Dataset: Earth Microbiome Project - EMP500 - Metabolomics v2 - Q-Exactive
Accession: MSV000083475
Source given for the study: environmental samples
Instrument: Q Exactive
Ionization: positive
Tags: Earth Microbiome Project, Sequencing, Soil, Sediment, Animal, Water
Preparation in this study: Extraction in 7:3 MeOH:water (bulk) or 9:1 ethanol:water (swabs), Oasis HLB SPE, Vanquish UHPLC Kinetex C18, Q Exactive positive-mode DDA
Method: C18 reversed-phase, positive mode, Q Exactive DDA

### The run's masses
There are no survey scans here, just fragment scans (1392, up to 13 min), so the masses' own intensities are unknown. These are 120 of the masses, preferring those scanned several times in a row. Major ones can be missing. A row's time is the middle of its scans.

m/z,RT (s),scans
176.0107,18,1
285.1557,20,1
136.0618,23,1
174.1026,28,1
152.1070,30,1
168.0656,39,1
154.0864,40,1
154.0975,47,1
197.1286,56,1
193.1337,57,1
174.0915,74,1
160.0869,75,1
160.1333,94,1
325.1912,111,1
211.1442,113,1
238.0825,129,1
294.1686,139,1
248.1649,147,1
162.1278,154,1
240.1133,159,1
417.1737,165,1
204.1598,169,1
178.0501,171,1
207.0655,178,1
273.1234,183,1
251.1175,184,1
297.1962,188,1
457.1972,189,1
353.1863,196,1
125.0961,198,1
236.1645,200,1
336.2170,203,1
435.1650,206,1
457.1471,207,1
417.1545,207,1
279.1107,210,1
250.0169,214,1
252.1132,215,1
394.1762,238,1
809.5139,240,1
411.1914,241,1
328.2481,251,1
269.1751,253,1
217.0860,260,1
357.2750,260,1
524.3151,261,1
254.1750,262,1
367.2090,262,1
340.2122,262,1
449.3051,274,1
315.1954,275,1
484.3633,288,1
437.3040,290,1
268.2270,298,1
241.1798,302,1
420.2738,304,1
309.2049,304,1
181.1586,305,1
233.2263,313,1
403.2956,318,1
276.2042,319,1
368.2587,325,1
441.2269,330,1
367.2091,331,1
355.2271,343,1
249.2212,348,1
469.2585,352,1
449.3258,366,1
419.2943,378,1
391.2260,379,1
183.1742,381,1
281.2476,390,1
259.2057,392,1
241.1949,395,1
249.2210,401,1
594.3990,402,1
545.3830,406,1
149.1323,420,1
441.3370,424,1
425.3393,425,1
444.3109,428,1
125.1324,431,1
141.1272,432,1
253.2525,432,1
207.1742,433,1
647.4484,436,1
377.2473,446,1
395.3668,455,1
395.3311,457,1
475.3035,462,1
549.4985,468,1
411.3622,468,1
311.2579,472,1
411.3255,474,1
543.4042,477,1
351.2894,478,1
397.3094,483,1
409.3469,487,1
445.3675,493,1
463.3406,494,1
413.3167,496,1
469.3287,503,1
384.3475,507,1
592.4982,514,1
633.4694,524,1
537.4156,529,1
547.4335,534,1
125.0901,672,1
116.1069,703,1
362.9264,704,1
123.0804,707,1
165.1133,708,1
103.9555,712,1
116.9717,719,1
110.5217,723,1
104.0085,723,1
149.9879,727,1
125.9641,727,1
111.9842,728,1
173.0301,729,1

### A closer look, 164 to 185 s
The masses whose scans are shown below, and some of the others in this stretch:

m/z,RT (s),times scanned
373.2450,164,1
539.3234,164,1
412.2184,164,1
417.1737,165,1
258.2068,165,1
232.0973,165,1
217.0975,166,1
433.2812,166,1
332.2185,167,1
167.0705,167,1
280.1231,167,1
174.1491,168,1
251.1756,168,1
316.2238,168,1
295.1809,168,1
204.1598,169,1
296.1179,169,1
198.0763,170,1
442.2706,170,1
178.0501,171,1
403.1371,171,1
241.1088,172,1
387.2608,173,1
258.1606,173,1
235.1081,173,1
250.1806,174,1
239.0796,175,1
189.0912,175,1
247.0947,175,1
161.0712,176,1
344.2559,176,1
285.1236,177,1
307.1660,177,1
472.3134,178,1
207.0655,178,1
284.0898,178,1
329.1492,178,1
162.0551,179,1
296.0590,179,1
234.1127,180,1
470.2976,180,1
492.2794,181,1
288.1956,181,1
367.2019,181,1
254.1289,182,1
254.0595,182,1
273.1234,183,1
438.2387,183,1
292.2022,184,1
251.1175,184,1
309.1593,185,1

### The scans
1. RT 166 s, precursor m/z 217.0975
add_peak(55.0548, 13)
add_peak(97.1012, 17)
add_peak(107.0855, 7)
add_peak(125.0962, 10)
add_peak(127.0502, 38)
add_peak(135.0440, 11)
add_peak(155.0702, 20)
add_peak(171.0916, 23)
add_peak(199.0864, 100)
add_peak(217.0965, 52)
C12H13N2O2+; most likely C12H12N2O2 as [M+H]+. No structure assigned.
Fragment ions:
55.0548: C4H7+
107.0855: C8H11+
127.0502: C5H7N2O2+ (loss of C7H6)
135.0440: C8H7O2+ (loss of C4H6N2)
171.0916: C11H11N2+ (loss of CH2O2)
199.0864: C12H11N2O+ (loss of H2O)
217.0965: C12H13N2O2+ (precursor)

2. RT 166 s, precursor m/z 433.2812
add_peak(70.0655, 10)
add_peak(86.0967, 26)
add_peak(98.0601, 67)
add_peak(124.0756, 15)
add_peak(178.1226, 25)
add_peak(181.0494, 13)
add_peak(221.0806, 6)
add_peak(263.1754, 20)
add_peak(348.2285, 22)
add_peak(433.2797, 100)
Tentatively O=C1CCCN1CCC(CC(CCN1CCCC1=O)N1CCCC1=O)N1CCCC1=O (C23H36N4O4, [M+H]+).
Fragment ions:
70.0655: C4H8N+
86.0967: C5H12N+
98.0601: C5H8NO+
124.0756: C7H10NO+
178.1226: C11H16NO+
181.0494: C9H9O4+
221.0806: C12H13O4+
263.1754: C15H23N2O2+
348.2285: C19H30N3O3+ (loss of C4H7NO)
433.2797: C23H37N4O4+ (precursor)
Candidates for C23H36N4O4 [M+H]+, with the chance of each:
O=C1CCCN1CCC(CC(CCN1CCCC1=O)N1CCCC1=O)N1CCCC1=O, p=67%
not listed, p=33%

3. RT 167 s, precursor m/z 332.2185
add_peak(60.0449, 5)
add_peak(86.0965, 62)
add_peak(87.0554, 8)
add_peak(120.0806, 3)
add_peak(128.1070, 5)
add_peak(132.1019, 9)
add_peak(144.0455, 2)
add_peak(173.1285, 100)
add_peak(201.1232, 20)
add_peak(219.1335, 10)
C15H30N3O5+; most likely C15H29N3O5 as [M+H]+. No structure assigned.
Fragment ions:
60.0449: C2H6NO+
86.0965: C5H12N+
87.0554: C3H7N2O+
128.1070: C7H14NO+
132.1019: C6H14NO2+
173.1285: C8H17N2O2+
201.1232: C9H17N2O3+
219.1335: C9H19N2O4+
Candidates for C15H29N3O5 [M+H]+, with the chance of each:
Ser-Ile-Ile, CCC(C)C(NC(=O)C(NC(=O)C(N)CO)C(C)CC)C(=O)O, p=16%
Ser-Ile-Leu, CCC(C)C(NC(=O)C(N)CO)C(=O)NC(CC(C)C)C(=O)O, p=10%
Ser-Leu-Leu, CC(C)CC(NC(=O)C(CC(C)C)NC(=O)C(N)CO)C(=O)O, p=4%
Ser-Leu-Ile, CCC(C)C(NC(=O)C(CC(C)C)NC(=O)C(N)CO)C(=O)O, p=4%
not listed, p=66%

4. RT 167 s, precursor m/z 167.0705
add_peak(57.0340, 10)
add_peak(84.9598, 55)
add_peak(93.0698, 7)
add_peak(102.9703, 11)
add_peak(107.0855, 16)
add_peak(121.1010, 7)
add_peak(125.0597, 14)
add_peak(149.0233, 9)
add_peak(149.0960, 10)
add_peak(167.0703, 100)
C9H11O3+; most likely C9H10O3 as [M+H]+. No structure assigned.

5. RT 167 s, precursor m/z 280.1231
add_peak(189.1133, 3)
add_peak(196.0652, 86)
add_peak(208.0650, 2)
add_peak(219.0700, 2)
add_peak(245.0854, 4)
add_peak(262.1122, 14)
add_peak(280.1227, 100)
C12H18N5OS+; most likely C12H17N5OS as [M+H]+. No structure assigned.
Fragment ions:
196.0652: C7H10N5S+ (loss of C5H8O)
245.0854: C12H13N4S+ (loss of H2O + NH3)
262.1122: C12H16N5S+ (loss of H2O)
280.1227: C12H18N5OS+ (precursor)
Candidates for C12H17N5OS [M+H]+, with the chance of each:
CSc1nc(NCC=C(C)CO)c2c(ncn2C)n1, p=19%
CSc1nc(NCC=C(C)CO)c2ncn(C)c2n1 (in silico), p=6%
CSc1nc(N(C)CC=C(C)CO)c2[nH]cnc2n1 (in silico), p=4%
not listed, p=71%

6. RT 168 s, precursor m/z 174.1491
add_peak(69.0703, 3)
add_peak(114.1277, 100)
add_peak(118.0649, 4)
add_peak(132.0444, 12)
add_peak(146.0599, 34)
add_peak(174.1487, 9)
C9H20NO2+; most likely C9H19NO2 as [M+H]+. No structure assigned. Likely class: Carboxylic acids and derivatives.
Fragment ions:
114.1277: C7H16N+ (loss of C2H4O2)
174.1487: C9H20NO2+ (precursor)
Candidates for C9H19NO2 [M+H]+, with the chance of each:
Imagabalin, CCCC(C)CC(N)CC(=O)O, p=48%
not listed, p=52%

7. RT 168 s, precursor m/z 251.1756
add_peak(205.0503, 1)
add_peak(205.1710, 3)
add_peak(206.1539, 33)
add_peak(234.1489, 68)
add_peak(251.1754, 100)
The ion is C14H23N2O2+.
Fragment ions:
206.1539: C13H20NO+ (loss of CH3NO)
234.1489: C14H20NO2+ (loss of NH3)
251.1754: C14H23N2O2+ (precursor)

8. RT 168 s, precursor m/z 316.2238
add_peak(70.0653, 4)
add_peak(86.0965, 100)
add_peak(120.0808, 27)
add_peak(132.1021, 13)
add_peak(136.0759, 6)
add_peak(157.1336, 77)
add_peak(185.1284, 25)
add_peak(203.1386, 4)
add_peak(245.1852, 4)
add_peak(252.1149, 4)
C15H30N3O4+; most likely C15H29N3O4 as [M+H]+. No structure assigned.
Fragment ions:
70.0653: C4H8N+
86.0965: C5H12N+
120.0808: C8H10N+
132.1021: C6H14NO2+
136.0759: C8H10NO+
157.1336: C8H17N2O+
185.1284: C9H17N2O2+
203.1386: C9H19N2O3+
Candidates for C15H29N3O4 [M+H]+, with the chance of each:
Ala-Ile-Ile, CCC(C)C(NC(=O)C(NC(=O)C(C)N)C(C)CC)C(=O)O, p=8%
Ala-Ile-Leu, CCC(C)C(NC(=O)C(C)N)C(=O)NC(CC(C)C)C(=O)O, p=6%
Ala-Leu-Ile, CCC(C)C(NC(=O)C(CC(C)C)NC(=O)C(C)N)C(=O)O, p=5%
Ala-Leu-Leu, CC(C)CC(NC(=O)C(CC(C)C)NC(=O)C(C)N)C(=O)O, p=3%
not listed, p=78%

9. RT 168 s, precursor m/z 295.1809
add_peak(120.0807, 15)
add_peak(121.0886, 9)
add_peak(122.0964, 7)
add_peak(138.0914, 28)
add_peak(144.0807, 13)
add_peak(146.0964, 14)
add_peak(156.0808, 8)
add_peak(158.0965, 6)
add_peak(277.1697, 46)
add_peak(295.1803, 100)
[M+H]+ of C19H22N2O; a weak lead is Koumidine, CC=C1CN2C3CC1C(CO)C2Cc1c3[nH]c2ccccc12 or something close to it.
Fragment ions:
120.0807: C8H10N+
122.0964: C8H12N+
138.0914: C8H12NO+
144.0807: C10H10N+
146.0964: C10H12N+
156.0808: C11H10N+
158.0965: C11H12N+
277.1697: C19H21N2+ (loss of H2O)
295.1803: C19H23N2O+ (precursor)
Candidates for C19H22N2O [M+H]+, with the chance of each:
Koumidine, CC=C1CN2C3CC1C(CO)C2Cc1c3[nH]c2ccccc12, p=21%
CC=C1C[N+]2([O-])C3CC1C(C)C2Cc1c3[nH]c2ccccc12 (in silico), p=3%
not listed, p=76%

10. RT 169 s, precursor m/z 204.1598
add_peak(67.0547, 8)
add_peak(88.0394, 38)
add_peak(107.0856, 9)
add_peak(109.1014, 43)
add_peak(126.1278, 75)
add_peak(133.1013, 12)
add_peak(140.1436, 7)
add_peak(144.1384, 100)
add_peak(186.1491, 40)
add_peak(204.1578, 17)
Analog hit: 2-amino-3-hydroxynonanoic acid | CCCCCCC(O)C(N)C(=O)O | [M+H]+ | delta +14.0157 | +CH2. Formula C10H21NO3, [M+H]+. Suggests one more CH2 (methylated form or homolog). The link is tentative.
Fragment ions:
67.0547: C5H7+
88.0394: C3H6NO2+
107.0856: C8H11+
109.1014: C8H13+
126.1278: C8H16N+ (loss of C2H6O3)
140.1436: C9H18N+ (loss of CH2O2 + H2O)
144.1384: C8H18NO+ (loss of C2H4O2)
186.1491: C10H20NO2+ (loss of H2O)
204.1578: C10H22NO3+ (precursor)

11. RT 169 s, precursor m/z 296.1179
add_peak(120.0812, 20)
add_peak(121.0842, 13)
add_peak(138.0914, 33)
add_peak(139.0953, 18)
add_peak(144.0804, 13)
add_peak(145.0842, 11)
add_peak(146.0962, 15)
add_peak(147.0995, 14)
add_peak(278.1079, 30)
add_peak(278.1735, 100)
Neutral losses: H2O to 278.1079. Fragments with one fitting formula: 144.0804 C10H10N+, 138.0914 C8H12NO+, 120.0812 C8H10N+. Possible markers: 120.0812 (phenylalanine immonium).

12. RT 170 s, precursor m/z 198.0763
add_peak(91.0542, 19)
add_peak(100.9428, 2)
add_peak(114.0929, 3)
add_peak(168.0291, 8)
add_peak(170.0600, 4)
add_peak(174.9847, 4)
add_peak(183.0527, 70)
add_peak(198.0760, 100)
Ion formula probably C9H12NO4+.
Fragment ions:
91.0542: C7H7+
168.0291: C7H6NO4+ (loss of C2H6)
183.0527: C8H9NO4+•
198.0760: C9H12NO4+ (precursor)

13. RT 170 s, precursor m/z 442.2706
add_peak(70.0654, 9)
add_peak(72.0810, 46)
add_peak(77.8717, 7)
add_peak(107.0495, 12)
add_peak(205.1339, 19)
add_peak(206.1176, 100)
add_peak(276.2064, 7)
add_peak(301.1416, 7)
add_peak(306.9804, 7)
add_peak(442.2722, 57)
C25H36N3O4+; most likely C25H35N3O4 as [M+H]+. No structure assigned. Likely class: Phenols.
Fragment ions:
70.0654: C4H8N+
72.0810: C4H10N+
107.0495: C7H7O+
205.1339: C12H17N2O+
206.1176: C12H16NO2+
276.2064: C16H26N3O+
442.2722: C25H36N3O4+ (precursor)
Candidates for C25H35N3O4 [M+H]+, with the chance of each:
NCCCCN(CCCNC(=O)CCc1ccc(O)cc1)C(=O)CCc1ccc(O)cc1 (in silico), p=17%
O=C(CCc1ccc(O)cc1)NCCCCNCCCNC(=O)CCc1ccc(O)cc1 (in silico), p=3%
not listed, p=80%

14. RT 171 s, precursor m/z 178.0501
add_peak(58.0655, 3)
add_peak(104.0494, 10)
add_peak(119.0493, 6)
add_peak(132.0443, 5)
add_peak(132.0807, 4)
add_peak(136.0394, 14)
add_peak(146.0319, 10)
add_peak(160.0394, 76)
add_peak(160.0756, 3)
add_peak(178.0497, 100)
The ion is C9H8NO3+.
Fragment ions:
104.0494: C7H6N+ (loss of C2H2O3)
119.0493: C8H7O+ (loss of CHNO2)
132.0443: C8H6NO+ (loss of CH2O2)
136.0394: C7H6NO2+ (loss of C2H2O)
160.0394: C9H6NO2+ (loss of H2O)
178.0497: C9H8NO3+ (precursor)
Candidates for C9H7NO3 [M+H]+, with the chance of each:
2-hydroxy-1H-indole-3-carboxylic acid, O=C(O)c1c(O)[nH]c2ccccc12, p=8%
ABOA, CC(=O)c1cccc2oc(=O)[nH]c12, p=6%
not listed, p=86%

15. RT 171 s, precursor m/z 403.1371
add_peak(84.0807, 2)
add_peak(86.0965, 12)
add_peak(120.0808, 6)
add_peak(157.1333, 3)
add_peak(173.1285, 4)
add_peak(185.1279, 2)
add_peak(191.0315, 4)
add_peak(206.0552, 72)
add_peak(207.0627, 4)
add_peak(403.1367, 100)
Fragments with one fitting formula: 173.1285 C8H17N2O2+, 120.0808 C8H10N+, 86.0965 C5H12N+. Possible markers: 86.0965 (leucine or isoleucine immonium).

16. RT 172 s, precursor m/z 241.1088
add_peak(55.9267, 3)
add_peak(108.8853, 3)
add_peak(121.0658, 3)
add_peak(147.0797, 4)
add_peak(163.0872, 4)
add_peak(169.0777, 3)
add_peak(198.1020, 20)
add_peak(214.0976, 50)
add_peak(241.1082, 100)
Neutral losses: HCN to 214.0976, HNCO to 198.1020. Ranked ion formulas (unconfirmed): C13H13N4O+ 0.29.

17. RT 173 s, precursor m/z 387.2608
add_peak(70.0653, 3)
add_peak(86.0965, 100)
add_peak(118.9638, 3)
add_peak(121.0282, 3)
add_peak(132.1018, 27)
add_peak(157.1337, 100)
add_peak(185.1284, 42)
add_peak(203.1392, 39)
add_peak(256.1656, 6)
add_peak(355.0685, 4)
C18H35N4O5+; most likely C18H34N4O5 as [M+H]+. No structure assigned. Likely class: Polypeptides.
Fragment ions:
86.0965: C5H12N+
132.1018: C6H14NO2+
157.1337: C8H17N2O+
185.1284: C9H17N2O2+
203.1392: C9H19N2O3+
256.1656: C12H22N3O3+
Candidates for C18H34N4O5 [M+H]+, with the chance of each:
CCC(C)C(N)C(=O)NC(C)C(=O)NC(C)C(=O)NC(C(=O)O)C(C)CC, p=5%
CC(C)CC(N)C(=O)NC(C)C(=O)NC(C)C(=O)NC(CC(C)C)C(=O)O (in silico), p=4%
CC(C)CC(NC(=O)C(C)NC(=O)C(CC(C)C)NC(=O)C(C)N)C(=O)O, p=4%
not listed, p=87%

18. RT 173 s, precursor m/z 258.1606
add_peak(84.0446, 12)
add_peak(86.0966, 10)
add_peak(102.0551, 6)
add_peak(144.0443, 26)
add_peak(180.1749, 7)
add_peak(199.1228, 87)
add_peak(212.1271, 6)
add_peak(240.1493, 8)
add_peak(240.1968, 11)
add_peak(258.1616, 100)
Ranked ion formulas (unconfirmed): C15H20N3O+ 0.65. The first would be C15H19N3O as [M+H]+. If C15H20N3O+: assigned ions: 240.1493 C15H18N3+, 199.1228 C13H15N2+, 144.0443 C9H6NO+, 86.0966 C5H12N+, 84.0446 C4H6NO+.

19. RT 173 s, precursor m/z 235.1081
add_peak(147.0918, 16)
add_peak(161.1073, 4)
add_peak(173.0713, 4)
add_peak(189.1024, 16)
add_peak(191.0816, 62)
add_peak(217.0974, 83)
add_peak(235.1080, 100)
Tentatively 4-(2-hydroxyethyl)-6,7-dimethyl-1H-quinoxaline-2,3-dione, Cc1cc2[nH]c(=O)c(=O)n(CCO)c2cc1C (C12H14N2O3, [M+H]+).
Fragment ions:
147.0918: C9H11N2+ (loss of C3H4O3)
161.1073: C10H13N2+ (loss of C2H2O3)
173.0713: C10H9N2O+ (loss of C2H6O2)
189.1024: C11H13N2O+ (loss of CH2O2)
191.0816: C10H11N2O2+ (loss of C2H4O)
217.0974: C12H13N2O2+ (loss of H2O)
235.1080: C12H15N2O3+ (precursor)
Candidates for C12H14N2O3 [M+H]+, with the chance of each:
4-(2-hydroxyethyl)-6,7-dimethyl-1H-quinoxaline-2,3-dione, Cc1cc2[nH]c(=O)c(=O)n(CCO)c2cc1C, p=56%
not listed, p=44%

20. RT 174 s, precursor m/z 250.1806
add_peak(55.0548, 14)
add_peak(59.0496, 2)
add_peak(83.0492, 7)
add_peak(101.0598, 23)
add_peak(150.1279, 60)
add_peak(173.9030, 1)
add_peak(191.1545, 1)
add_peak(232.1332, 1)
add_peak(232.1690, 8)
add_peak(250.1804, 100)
The ion is C15H24NO2+.
Fragment ions:
55.0548: C4H7+
59.0496: C3H7O+
83.0492: C5H7O+
101.0598: C5H9O2+
150.1279: C10H16N+
232.1690: C15H22NO+ (loss of H2O)
250.1804: C15H24NO2+ (precursor)

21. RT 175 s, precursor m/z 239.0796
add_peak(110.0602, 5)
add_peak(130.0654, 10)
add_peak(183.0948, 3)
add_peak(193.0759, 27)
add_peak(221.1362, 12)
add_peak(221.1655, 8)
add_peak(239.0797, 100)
Fragments with one fitting formula: 130.0654 C9H8N+, 110.0602 C6H8NO+. Possible markers: 130.0654 (indole methylene).

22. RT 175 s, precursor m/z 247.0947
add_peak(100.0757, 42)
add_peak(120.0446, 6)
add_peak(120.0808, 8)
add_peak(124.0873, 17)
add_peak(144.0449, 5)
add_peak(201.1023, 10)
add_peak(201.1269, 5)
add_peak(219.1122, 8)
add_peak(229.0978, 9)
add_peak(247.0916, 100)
Fragments with one fitting formula: 124.0873 C6H10N3+, 100.0757 C5H10NO+.

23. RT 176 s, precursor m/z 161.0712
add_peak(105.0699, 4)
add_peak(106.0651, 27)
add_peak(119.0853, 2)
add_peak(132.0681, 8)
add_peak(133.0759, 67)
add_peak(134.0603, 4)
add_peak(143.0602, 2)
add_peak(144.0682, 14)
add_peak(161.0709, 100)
C9H9N2O+; most likely C9H8N2O as [M+H]+. No structure assigned.
Fragment ions:
105.0699: C8H9+ (loss of CN2O)
106.0651: C7H8N+ (loss of C2HNO)
132.0681: C8H8N2+•
133.0759: C8H9N2+ (loss of CO)
134.0603: C8H8NO+ (loss of HCN)
144.0682: C9H8N2+•
161.0709: C9H9N2O+ (precursor)
Candidates for C9H8N2O [M+H]+, with the chance of each:
N-(1H-indol-3-yl)formamide, O=CNc1c[nH]c2ccccc12, p=20%
4-(1,3-oxazol-5-yl)aniline, Nc1ccc(-c2cnco2)cc1, p=4%
not listed, p=76%

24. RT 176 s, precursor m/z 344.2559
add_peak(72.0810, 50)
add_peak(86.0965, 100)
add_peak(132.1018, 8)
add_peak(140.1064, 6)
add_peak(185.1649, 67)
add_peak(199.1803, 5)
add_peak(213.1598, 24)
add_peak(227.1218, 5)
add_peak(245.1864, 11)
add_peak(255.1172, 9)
C17H34N3O4+; most likely C17H33N3O4 as [M+H]+. No structure assigned. Likely class: Polypeptides.
Fragment ions:
72.0810: C4H10N+
86.0965: C5H12N+
132.1018: C6H14NO2+
140.1064: C8H14NO+
185.1649: C10H21N2O+
199.1803: C11H23N2O+
213.1598: C11H21N2O2+
245.1864: C12H25N2O3+ (loss of C5H9NO)
Candidates for C17H33N3O4 [M+H]+, with the chance of each:
Val-Ile-Ile, CCC(C)C(NC(=O)C(NC(=O)C(N)C(C)C)C(C)CC)C(=O)O, p=6%
Val-Ile-Leu, CCC(C)C(NC(=O)C(N)C(C)C)C(=O)NC(CC(C)C)C(=O)O, p=4%
Val-Leu-Ile, CCC(C)C(NC(=O)C(CC(C)C)NC(=O)C(N)C(C)C)C(=O)O, p=3%
not listed, p=87%

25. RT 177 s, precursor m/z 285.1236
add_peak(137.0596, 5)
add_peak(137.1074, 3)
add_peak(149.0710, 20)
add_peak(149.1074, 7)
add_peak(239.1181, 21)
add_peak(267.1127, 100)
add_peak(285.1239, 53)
C16H17N2O3+; most likely C16H16N2O3 as [M+H]+. No structure assigned.
Fragment ions:
137.0596: C8H9O2+
149.0710: C8H9N2O+
149.1074: C9H13N2+
239.1181: C15H15N2O+ (loss of CH2O2)
267.1127: C16H15N2O2+ (loss of H2O)
285.1239: C16H17N2O3+ (precursor)
Candidates for C16H16N2O3 [M+H]+, with the chance of each:
(6-methoxy-1H-benzimidazol-2-yl)-(4-methoxyphenyl)methanol, COc1ccc(C(O)c2nc3ccc(OC)cc3[nH]2)cc1, p=24%
COc1cccc(C(O)c2cc3[nH]c(=O)[nH]c3cc2C)c1, p=4%
COc1ccc(C(O)c2cc3[nH]c(=O)[nH]c3cc2C)cc1, p=3%
not listed, p=69%

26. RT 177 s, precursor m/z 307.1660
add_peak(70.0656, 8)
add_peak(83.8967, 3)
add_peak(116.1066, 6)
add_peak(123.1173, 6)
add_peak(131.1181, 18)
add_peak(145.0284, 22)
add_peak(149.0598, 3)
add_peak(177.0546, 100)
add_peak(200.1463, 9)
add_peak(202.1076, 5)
Likely COc1cc(C=CC(=O)NCCCCNC(C)=O)ccc1O (C16H22N2O4, [M+H]+).
Fragment ions:
70.0656: C4H8N+
116.1066: C6H14NO+
123.1173: C9H15+
131.1181: C6H15N2O+
145.0284: C9H5O2+
177.0546: C10H9O3+ feruloyl acylium
202.1076: C9H16NO4+
Candidates for C16H22N2O4 [M+H]+, with the chance of each:
COc1cc(C=CC(=O)NCCCCNC(C)=O)ccc1O, p=86%
not listed, p=14%

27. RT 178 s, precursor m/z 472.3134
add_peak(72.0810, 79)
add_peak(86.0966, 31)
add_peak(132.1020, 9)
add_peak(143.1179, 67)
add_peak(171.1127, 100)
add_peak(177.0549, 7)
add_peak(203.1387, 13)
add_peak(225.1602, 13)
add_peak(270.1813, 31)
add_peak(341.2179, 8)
C22H42N5O6+; most likely C22H41N5O6 as [M+H]+. No structure assigned. Likely class: Carboxylic acids and derivatives.
Fragment ions:
72.0810: C4H10N+
86.0966: C5H12N+
132.1020: C6H14NO2+
143.1179: C7H15N2O+
171.1127: C8H15N2O2+
177.0549: C10H9O3+
203.1387: C9H19N2O3+
225.1602: C12H21N2O2+
270.1813: C13H24N3O3+
341.2179: C16H29N4O4+
Candidates for C22H41N5O6 [M+H]+, with the chance of each:
CC(C)CC(NC(=O)C(NC(=O)C(C)NC(=O)C(N)C(C)C)C(C)C)C(=O)NC(C)C(=O)O (in silico), p=11%
not listed, p=89%

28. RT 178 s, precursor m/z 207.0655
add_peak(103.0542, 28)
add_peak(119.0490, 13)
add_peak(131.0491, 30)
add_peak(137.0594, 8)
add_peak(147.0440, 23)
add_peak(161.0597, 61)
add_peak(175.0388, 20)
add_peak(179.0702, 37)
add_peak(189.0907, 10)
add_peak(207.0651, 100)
The ion is C11H11O4+.
Fragment ions:
103.0542: C8H7+
119.0490: C8H7O+ (loss of C3H4O3)
131.0491: C9H7O+ (loss of C2H4O3)
137.0594: C8H9O2+ (loss of C3H2O2)
147.0440: C9H7O2+ (loss of C2H4O2)
161.0597: C10H9O2+ (loss of CH2O2)
175.0388: C10H7O3+ (loss of CH4O)
179.0702: C10H11O3+ (loss of CO)
207.0651: C11H11O4+ (precursor)

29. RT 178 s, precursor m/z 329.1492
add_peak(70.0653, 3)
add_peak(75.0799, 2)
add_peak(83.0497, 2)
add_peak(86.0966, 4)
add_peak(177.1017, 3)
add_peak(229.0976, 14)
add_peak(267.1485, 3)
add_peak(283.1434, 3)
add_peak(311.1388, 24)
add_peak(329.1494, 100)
Comes out with scan 26, and the two masses fit one molecule, C16H22N2O4, as [M+H]+ there and [M+Na]+ here. From this scan alone: The ion is C18H21N2O4+.
Fragment ions:
70.0653: C4H8N+
75.0799: C4H11O+
83.0497: C5H7O+
86.0966: C5H12N+
177.1017: C10H13N2O+
229.0976: C13H13N2O2+
267.1485: C17H19N2O+ (loss of CH2O3)
283.1434: C17H19N2O2+ (loss of CH2O2)
311.1388: C18H19N2O3+ (loss of H2O)
329.1494: C18H21N2O4+ (precursor)

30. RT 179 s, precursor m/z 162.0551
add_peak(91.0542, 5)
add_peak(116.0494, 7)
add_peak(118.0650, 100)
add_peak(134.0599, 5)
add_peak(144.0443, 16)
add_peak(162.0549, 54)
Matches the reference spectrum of Indole-3-carboxylic acid. Formula C9H7NO2, ion [M+H]+, structure O=C(O)c1c[nH]c2ccccc12. Belongs to Organoheterocyclic compounds > Indoles and derivatives.
Fragment ions:
91.0542: C7H7+ (loss of C2HNO2)
116.0494: C8H6N+ (loss of CH2O2)
118.0650: C8H8N+ (loss of CO2)
134.0599: C8H8NO+ (loss of CO)
144.0443: C9H6NO+ (loss of H2O)
162.0549: C9H8NO2+ (precursor)

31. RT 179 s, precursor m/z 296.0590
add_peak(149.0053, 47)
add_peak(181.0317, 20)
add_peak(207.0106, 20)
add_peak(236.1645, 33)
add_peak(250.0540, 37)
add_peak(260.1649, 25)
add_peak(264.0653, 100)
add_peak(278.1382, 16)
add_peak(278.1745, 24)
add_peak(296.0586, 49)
Neutral losses: CH2O2 to 250.0540.

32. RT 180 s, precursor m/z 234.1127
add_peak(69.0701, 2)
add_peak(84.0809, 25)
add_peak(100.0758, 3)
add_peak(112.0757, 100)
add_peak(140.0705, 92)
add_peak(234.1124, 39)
C13H16NO3+; most likely C13H15NO3 as [M+H]+. No structure assigned.
Fragment ions:
84.0809: C5H10N+
112.0757: C6H10NO+
140.0705: C7H10NO2+ (loss of C6H6O)
234.1124: C13H16NO3+ (precursor)
Candidates for C13H15NO3 [M+H]+, with the chance of each:
1-(2-phenoxyethyl)piperidine-2,6-dione, O=C1CCCC(=O)N1CCOc1ccccc1, p=17%
not listed, p=83%

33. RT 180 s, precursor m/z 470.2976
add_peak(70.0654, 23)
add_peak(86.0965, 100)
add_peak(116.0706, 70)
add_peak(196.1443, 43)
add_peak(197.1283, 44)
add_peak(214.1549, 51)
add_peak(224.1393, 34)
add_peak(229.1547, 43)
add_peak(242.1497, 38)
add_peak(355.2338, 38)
C22H40N5O6+; most likely C22H39N5O6 as [M+H]+. No structure assigned.
Fragment ions:
70.0654: C4H8N+
86.0965: C5H12N+
116.0706: C5H10NO2+
196.1443: C10H18N3O+
197.1283: C10H17N2O2+
214.1549: C10H20N3O2+
224.1393: C11H18N3O2+
229.1547: C11H21N2O3+
242.1497: C11H20N3O3+
355.2338: C17H31N4O4+
Candidates for C22H39N5O6 [M+H]+, with the chance of each:
Gln-Leu-Leu-Pro, CC(C)CC(NC(=O)C(N)CCC(N)=O)C(=O)NC(CC(C)C)C(=O)N1CCCC1C(=O)O, p=10%
not listed, p=90%

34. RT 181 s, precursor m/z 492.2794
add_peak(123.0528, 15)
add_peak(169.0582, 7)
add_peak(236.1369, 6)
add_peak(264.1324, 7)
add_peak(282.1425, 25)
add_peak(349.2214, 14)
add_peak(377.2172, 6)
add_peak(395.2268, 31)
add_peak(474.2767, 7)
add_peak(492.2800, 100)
Appears at about the same time as scan 33, and together they fit one molecule, C22H39N5O6, as [M+H]+ there and [M+Na]+ here. So this ion is probably C22H39N5NaO6+.
Fragment ions:
123.0528: C4H8N2NaO+
169.0582: C5H10N2NaO3+
236.1369: C10H19N3NaO2+
264.1324: C11H19N3NaO3+
282.1425: C11H21N3NaO4+
349.2214: C16H30N4NaO3+
395.2268: C17H32N4NaO5+ (loss of C5H7NO)
492.2800: C22H39N5NaO6+ (precursor)

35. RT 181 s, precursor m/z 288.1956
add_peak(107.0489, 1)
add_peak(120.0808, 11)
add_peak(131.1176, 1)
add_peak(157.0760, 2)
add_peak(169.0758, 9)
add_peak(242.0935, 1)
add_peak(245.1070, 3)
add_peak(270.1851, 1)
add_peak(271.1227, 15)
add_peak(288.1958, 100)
Ion formula probably C18H26NO2+.

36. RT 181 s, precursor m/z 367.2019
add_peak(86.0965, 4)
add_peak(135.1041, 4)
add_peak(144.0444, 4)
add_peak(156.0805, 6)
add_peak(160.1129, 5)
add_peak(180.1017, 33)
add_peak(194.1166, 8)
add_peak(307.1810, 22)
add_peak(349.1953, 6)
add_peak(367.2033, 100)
Ion formula probably C22H27N2O3+.
Fragment ions:
86.0965: C5H12N+
135.1041: C9H13N+•
144.0444: C9H6NO+
156.0805: C11H10N+
160.1129: C11H14N+
180.1017: C10H14NO2+
194.1166: C11H16NO2+
307.1810: C20H23N2O+ (loss of C2H4O2)
367.2033: C22H27N2O3+ (precursor)

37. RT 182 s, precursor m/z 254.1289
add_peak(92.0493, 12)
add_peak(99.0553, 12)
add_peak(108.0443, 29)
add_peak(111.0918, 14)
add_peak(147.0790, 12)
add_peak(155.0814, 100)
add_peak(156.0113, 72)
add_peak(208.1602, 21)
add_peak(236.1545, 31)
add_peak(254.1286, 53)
The ion is C15H16N3O+. A better scan would help confirm this.

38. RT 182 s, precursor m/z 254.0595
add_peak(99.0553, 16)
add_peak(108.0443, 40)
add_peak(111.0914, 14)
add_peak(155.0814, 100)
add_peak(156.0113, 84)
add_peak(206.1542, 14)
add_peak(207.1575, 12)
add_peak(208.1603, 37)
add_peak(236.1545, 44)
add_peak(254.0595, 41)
C10H12N3O3S+; most likely C10H11N3O3S as [M+H]+. No structure assigned.
Fragment ions:
99.0553: C4H7N2O+
108.0443: C6H6NO+
155.0814: C7H11N2O2+ (loss of C3HNOS)
156.0113: C6H6NO2S+ (loss of C4H6N2O)
254.0595: C10H12N3O3S+ (precursor)

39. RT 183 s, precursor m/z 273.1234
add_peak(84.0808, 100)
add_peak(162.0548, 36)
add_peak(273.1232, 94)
Ion formula probably C15H17N2O3+.
Fragment ions:
84.0808: C5H10N+
162.0548: C9H8NO2+
273.1232: C15H17N2O3+ (precursor)

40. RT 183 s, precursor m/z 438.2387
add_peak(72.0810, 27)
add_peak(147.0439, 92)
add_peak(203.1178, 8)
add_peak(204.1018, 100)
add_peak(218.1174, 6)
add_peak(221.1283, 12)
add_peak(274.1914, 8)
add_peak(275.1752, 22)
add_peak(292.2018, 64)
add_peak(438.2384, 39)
Level 3: C25H31N3O4 | [M+H]+ | Dicoumaroyl Spermidine or isomer | O=C(C=Cc1ccc(O)cc1)NCCCCNCCCNC(=O)C=Cc1ccc(O)cc1.
Fragment ions:
72.0810: C4H10N+
147.0439: C9H7O2+
203.1178: C12H15N2O+
204.1018: C12H14NO2+
221.1283: C12H17N2O2+
274.1914: C16H24N3O+
275.1752: C16H23N2O2+
292.2018: C16H26N3O2+
438.2384: C25H32N3O4+ (precursor)

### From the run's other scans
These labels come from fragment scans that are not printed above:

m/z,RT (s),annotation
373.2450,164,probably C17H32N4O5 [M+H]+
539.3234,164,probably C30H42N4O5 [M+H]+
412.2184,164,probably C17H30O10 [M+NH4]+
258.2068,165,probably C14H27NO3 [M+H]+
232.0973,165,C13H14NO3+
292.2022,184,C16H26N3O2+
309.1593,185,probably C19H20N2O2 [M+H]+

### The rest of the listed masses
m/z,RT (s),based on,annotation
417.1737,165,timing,probably [M+Na]+ of the molecule that gives 412.2184 (C17H30O10)
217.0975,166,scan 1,probably C12H12N2O2 [M+H]+
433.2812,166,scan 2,"tentatively O=C1CCCN1CCC(CC(CCN1CCCC1=O)N1CCCC1=O)N1CCCC1=O, C23H36N4O4 [M+H]+, usually a lab contaminant"
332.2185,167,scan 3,probably C15H29N3O5 [M+H]+
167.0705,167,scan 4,probably C9H10O3 [M+H]+
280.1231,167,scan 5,probably C12H17N5OS [M+H]+
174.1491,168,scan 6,probably C9H19NO2 [M+H]+
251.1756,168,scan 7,C14H23N2O2+
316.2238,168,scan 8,probably C15H29N3O4 [M+H]+
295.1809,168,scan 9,"tentatively Koumidine or an isomer, C19H22N2O [M+H]+"
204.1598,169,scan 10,probably C10H21NO3 [M+H]+
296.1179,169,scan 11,not assigned
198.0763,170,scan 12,tentatively C9H12NO4+
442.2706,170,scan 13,probably C25H35N3O4 [M+H]+
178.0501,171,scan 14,C9H8NO3+
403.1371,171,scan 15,not assigned
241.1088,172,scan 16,not assigned
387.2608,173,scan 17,probably C18H34N4O5 [M+H]+
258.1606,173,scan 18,not assigned
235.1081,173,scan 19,"tentatively 4-(2-hydroxyethyl)-6,7-dimethyl-1H-quinoxaline-2,3-dione, C12H14N2O3 [M+H]+"
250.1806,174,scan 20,C15H24NO2+
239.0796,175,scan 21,not assigned
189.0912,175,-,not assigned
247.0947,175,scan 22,not assigned
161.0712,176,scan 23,probably C9H8N2O [M+H]+
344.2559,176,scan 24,probably C17H33N3O4 [M+H]+
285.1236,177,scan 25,probably C16H16N2O3 [M+H]+
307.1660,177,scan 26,"likely COc1cc(C=CC(=O)NCCCCNC(C)=O)ccc1O, C16H22N2O4 [M+H]+"
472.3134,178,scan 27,probably C22H41N5O6 [M+H]+
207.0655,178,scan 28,C11H11O4+
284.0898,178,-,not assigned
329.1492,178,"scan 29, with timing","C18H21N2O4+, though it may just be [M+Na]+ of the molecule that gives 307.1660 (likely COc1cc(C=CC(=O)NCCCCNC(C)=O)ccc1O)"
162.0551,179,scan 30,"putatively Indole-3-carboxylic acid, C9H7NO2 [M+H]+"
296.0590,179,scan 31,not assigned
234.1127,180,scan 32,probably C13H15NO3 [M+H]+
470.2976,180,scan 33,probably C22H39N5O6 [M+H]+
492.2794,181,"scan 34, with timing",probably [M+Na]+ of the molecule that gives 470.2976 (C22H39N5O6)
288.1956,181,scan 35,tentatively C18H26NO2+
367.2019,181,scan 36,tentatively C22H27N2O3+
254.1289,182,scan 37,probably C15H16N3O+
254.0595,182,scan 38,probably C10H11N3O3S [M+H]+
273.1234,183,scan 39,tentatively C15H17N2O3+
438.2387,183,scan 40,"tentatively Dicoumaroyl Spermidine or an isomer, C25H31N3O4 [M+H]+"
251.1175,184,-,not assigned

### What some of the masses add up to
- At 164 s, 2 masses probably come from one molecule, C17H30O10: 412.2184 [M+NH4]+ and 417.1737 [M+Na]+.
- At 180 s, 2 masses probably come from one molecule, C22H39N5O6: 470.2976 [M+H]+ and 492.2794 [M+Na]+.